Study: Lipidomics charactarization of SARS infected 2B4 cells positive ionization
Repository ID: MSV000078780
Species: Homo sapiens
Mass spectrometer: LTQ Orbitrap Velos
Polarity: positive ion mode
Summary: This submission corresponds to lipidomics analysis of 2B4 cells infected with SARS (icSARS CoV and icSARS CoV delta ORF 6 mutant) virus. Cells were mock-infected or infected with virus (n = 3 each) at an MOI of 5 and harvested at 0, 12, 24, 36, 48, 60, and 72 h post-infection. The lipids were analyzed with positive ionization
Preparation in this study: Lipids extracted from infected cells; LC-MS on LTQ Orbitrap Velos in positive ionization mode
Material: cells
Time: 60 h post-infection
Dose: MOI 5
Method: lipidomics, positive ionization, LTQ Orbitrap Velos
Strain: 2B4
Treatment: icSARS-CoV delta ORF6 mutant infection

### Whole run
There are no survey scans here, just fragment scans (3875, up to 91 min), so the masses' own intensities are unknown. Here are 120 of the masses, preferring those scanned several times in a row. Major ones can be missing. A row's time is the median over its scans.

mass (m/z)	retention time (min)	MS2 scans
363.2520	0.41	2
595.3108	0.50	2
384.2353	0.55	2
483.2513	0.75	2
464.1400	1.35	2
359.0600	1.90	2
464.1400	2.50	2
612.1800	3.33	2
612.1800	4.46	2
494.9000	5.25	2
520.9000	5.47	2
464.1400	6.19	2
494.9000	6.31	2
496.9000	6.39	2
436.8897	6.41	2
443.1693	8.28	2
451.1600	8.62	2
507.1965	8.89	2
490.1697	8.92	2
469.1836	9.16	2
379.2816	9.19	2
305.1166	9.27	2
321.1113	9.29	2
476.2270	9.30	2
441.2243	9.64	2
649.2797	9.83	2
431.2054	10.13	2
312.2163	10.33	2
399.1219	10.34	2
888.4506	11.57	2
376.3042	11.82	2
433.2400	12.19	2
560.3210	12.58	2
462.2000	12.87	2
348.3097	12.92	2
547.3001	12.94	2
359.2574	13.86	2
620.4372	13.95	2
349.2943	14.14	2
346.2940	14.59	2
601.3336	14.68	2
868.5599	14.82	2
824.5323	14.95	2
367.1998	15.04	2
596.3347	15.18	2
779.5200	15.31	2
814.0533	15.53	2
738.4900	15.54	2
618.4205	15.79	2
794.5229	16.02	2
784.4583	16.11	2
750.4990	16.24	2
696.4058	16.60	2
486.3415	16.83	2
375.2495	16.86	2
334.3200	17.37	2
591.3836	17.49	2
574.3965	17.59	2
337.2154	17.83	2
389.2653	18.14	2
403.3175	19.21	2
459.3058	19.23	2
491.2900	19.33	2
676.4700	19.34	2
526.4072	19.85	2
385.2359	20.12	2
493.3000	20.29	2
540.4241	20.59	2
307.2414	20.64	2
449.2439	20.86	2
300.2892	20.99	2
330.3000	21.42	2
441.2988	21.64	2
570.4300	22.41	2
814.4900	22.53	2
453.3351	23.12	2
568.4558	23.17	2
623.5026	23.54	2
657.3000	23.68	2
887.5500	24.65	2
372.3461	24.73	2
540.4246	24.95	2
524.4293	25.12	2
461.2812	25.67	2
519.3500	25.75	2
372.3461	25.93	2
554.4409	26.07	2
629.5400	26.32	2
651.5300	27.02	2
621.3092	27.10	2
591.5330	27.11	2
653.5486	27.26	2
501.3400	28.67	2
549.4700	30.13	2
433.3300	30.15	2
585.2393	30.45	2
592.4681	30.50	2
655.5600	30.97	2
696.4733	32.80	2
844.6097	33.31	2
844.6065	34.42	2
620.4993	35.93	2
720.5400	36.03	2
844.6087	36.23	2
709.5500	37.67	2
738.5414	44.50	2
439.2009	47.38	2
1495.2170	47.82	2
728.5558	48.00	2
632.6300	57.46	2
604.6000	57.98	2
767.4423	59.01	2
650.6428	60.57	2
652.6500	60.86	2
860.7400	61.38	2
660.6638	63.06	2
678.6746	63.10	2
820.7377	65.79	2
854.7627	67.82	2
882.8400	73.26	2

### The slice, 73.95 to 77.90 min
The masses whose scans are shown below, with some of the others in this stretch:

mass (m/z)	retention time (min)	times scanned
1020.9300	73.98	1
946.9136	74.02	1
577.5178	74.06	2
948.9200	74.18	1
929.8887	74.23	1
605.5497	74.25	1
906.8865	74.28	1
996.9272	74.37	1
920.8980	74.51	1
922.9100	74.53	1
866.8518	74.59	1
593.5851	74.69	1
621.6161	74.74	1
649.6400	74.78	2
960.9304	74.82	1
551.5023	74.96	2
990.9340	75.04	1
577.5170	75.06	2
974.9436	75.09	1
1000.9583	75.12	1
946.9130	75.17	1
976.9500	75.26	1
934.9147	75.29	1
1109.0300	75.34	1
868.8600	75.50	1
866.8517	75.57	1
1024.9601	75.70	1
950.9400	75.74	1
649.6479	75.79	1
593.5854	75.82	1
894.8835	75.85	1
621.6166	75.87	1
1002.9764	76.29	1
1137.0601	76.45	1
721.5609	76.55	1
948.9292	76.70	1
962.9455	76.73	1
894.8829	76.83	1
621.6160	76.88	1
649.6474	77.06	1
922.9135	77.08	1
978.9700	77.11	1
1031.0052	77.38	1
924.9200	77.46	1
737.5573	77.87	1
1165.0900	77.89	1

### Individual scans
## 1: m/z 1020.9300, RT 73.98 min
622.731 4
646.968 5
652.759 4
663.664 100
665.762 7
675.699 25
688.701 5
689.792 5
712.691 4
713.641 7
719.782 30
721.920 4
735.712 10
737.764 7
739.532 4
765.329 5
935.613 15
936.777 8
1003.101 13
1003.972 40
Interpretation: Best ion formula, uncertain: C67H122NO5+. This ion alone may not settle the call. (p = 0.60).
Peaks:
663.664: C44H87O3+
675.699: C46H91O2+
689.792: C49H101+
713.641: C47H85O4+

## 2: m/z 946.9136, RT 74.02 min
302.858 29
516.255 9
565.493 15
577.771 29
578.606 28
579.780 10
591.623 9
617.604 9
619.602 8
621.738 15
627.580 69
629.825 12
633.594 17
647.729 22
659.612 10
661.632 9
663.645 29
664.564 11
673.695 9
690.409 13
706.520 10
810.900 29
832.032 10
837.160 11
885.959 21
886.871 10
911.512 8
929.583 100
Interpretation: Best ion formula, uncertain: C61H120NO5+.

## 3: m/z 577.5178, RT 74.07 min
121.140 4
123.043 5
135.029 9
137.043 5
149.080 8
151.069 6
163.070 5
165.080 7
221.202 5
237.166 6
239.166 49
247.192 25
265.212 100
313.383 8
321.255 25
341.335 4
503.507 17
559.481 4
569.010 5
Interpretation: Best ion formula, uncertain: C37H69O4+. This scan alone may not settle the call.

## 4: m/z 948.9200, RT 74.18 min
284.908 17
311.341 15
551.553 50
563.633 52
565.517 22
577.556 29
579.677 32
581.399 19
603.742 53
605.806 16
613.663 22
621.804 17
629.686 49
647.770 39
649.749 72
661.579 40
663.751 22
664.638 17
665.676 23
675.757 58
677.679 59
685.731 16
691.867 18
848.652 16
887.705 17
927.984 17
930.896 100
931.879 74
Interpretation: Best ion formula, uncertain: C61H120NO5+. What was isolated is the M+2 isotope of that ion.

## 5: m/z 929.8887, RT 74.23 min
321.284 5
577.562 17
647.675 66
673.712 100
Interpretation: Best ion formula, uncertain: C61H117O5+. This scan alone may not settle the call.

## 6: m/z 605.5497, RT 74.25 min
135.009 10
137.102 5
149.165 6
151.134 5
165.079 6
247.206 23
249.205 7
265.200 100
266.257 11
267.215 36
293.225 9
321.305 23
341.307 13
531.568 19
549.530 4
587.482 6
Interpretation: Ion formula C39H73O4+; adduct and structure open. This scan alone may not settle the call.

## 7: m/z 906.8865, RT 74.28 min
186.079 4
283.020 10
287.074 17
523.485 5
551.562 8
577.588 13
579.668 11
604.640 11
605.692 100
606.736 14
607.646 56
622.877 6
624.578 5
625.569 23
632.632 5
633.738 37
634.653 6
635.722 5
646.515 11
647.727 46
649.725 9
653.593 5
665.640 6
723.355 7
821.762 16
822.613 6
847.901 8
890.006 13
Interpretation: Best ion formula, uncertain: C58H116NO5+. This scan alone may not settle the call.

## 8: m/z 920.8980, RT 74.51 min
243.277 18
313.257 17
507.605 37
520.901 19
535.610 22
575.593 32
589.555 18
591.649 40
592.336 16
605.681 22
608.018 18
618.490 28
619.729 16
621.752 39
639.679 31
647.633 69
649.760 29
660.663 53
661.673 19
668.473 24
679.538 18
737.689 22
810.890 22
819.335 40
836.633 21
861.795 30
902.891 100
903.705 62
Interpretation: Likely formula C59H117NO5 ([M+H]+, ion C59H118NO5+).

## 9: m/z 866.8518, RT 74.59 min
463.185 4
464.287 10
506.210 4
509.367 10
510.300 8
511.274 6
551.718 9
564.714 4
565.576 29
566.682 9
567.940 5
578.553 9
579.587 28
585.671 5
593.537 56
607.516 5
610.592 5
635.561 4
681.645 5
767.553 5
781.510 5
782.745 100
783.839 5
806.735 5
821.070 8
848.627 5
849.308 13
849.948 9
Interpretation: Best ion formula, uncertain: C55H112NO5+. This scan alone may not settle the call. Some main peaks are unassigned, so the spectrum may be mixed.

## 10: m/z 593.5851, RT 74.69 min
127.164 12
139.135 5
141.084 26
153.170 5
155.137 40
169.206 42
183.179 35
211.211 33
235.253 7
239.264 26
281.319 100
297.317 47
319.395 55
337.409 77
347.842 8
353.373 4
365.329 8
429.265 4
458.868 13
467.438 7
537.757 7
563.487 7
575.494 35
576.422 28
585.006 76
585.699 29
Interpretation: Best ion formula, uncertain: C39H77O3+. Some main peaks are unassigned, so the spectrum may be mixed.

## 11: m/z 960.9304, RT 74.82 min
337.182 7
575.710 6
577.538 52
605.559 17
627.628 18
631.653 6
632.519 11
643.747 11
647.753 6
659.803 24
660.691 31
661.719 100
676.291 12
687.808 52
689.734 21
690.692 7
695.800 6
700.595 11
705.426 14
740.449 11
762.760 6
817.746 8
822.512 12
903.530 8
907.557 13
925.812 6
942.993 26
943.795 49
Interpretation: Best ion formula, uncertain: C62H122NO5+.

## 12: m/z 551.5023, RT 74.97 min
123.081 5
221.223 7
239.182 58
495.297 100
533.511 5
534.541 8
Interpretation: Ion formula C35H67O4+; adduct and structure open. This scan alone may not settle the call.

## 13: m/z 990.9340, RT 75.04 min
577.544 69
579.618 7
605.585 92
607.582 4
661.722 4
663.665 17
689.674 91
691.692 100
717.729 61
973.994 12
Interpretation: Ion formula C63H124NO6+; adduct and structure open. (p = 0.93). Likely class: Glycerolipids. This scan alone may not settle the call.
Peaks:
605.585: C40H77O3+
661.722: C46H93O+
663.665: C44H87O3+
691.692: C46H91O3+

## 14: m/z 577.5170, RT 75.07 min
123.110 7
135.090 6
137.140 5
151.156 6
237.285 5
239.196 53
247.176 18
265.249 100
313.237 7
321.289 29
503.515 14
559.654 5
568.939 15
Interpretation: Best ion formula, uncertain: C37H69O4+. This scan alone may not settle the call. Some main peaks are unassigned, so the spectrum may be mixed.

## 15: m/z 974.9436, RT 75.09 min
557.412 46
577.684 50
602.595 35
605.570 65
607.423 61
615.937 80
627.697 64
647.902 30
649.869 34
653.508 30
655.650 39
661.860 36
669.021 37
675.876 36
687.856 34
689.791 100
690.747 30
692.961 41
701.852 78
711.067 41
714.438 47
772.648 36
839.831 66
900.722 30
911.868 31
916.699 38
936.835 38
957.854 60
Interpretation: Best ion formula, uncertain: C63H124NO5+. This scan alone may not settle the call.

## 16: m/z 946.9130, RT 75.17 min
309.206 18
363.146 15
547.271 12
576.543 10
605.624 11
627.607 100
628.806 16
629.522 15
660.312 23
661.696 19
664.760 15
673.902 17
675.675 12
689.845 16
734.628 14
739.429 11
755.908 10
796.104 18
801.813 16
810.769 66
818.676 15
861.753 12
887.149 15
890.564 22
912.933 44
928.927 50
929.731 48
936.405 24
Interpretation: Best ion formula, uncertain: C61H120NO5+. This scan alone may not settle the call. Some main peaks are unassigned, so the spectrum may be mixed.

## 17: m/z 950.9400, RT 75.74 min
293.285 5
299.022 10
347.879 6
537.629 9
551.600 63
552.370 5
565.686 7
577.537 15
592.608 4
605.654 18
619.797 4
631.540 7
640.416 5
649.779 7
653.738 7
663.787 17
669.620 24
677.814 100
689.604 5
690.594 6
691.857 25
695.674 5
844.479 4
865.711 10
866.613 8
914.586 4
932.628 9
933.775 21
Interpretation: Best ion formula, uncertain: C61H122NO5+. What was isolated is the M+2 isotope of that ion.

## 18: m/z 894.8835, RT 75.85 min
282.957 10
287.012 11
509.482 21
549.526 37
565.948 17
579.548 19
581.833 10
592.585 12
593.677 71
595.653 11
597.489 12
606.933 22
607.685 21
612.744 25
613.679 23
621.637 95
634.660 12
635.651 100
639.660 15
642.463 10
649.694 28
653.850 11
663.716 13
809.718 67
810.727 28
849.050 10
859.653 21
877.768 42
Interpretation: Best ion formula, uncertain: C57H116NO5+. This scan alone may not settle the call.

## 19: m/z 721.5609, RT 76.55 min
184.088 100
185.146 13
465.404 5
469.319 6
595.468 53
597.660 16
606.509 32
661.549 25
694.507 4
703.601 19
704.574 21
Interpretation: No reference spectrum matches. Tentative formulas, best first: C42H78N2O5P+, score 0.12.

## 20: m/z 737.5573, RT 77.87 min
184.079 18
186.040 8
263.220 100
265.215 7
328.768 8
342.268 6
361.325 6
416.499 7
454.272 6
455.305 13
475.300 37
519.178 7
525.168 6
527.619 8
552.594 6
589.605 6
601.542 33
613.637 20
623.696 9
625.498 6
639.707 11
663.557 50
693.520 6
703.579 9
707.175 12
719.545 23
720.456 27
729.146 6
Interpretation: Best ion formula, uncertain: C42H78N2O6P+.

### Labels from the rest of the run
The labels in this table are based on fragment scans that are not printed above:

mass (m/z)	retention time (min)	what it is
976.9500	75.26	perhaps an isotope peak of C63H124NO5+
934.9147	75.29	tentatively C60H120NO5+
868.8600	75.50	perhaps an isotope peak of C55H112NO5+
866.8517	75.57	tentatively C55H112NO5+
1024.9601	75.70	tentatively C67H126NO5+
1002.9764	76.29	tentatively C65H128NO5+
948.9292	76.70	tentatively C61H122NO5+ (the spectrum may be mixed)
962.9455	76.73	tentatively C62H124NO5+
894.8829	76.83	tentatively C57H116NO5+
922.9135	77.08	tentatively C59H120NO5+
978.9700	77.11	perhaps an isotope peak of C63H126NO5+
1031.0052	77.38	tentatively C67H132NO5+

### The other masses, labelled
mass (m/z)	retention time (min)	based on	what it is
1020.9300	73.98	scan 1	tentatively C67H122NO5+
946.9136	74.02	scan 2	tentatively C61H120NO5+
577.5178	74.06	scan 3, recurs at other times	tentatively C37H69O4+ (perhaps background, or a peak's tail)
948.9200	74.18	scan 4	perhaps an isotope peak of C61H120NO5+
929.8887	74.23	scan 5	tentatively C61H117O5+
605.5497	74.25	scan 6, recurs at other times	probably C39H73O4+ (perhaps background, or a peak's tail)
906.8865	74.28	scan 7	tentatively C58H116NO5+
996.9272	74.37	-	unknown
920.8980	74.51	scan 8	probably C59H117NO5 [M+H]+
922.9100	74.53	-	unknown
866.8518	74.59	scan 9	tentatively C55H112NO5+ (the spectrum may be mixed)
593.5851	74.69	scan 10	tentatively C39H77O3+ (the spectrum may be mixed)
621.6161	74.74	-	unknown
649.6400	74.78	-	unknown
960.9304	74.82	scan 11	tentatively C62H122NO5+
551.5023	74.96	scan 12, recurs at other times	probably C35H67O4+ (perhaps background, or a peak's tail)
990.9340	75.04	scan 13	probably C63H124NO6+
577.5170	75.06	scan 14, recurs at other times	tentatively C37H69O4+ (the spectrum may be mixed) (perhaps background, or a peak's tail)
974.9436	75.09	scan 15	tentatively C63H124NO5+
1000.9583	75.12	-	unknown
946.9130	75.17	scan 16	tentatively C61H120NO5+ (the spectrum may be mixed)
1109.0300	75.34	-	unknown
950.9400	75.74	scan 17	perhaps an isotope peak of C61H122NO5+
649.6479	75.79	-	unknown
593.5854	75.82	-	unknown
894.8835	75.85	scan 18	tentatively C57H116NO5+
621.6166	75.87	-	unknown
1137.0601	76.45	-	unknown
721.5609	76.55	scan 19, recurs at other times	unknown (perhaps background, or a peak's tail)
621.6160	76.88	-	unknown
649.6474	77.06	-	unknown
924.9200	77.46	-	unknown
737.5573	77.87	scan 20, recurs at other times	tentatively C42H78N2O6P+ (perhaps background, or a peak's tail)
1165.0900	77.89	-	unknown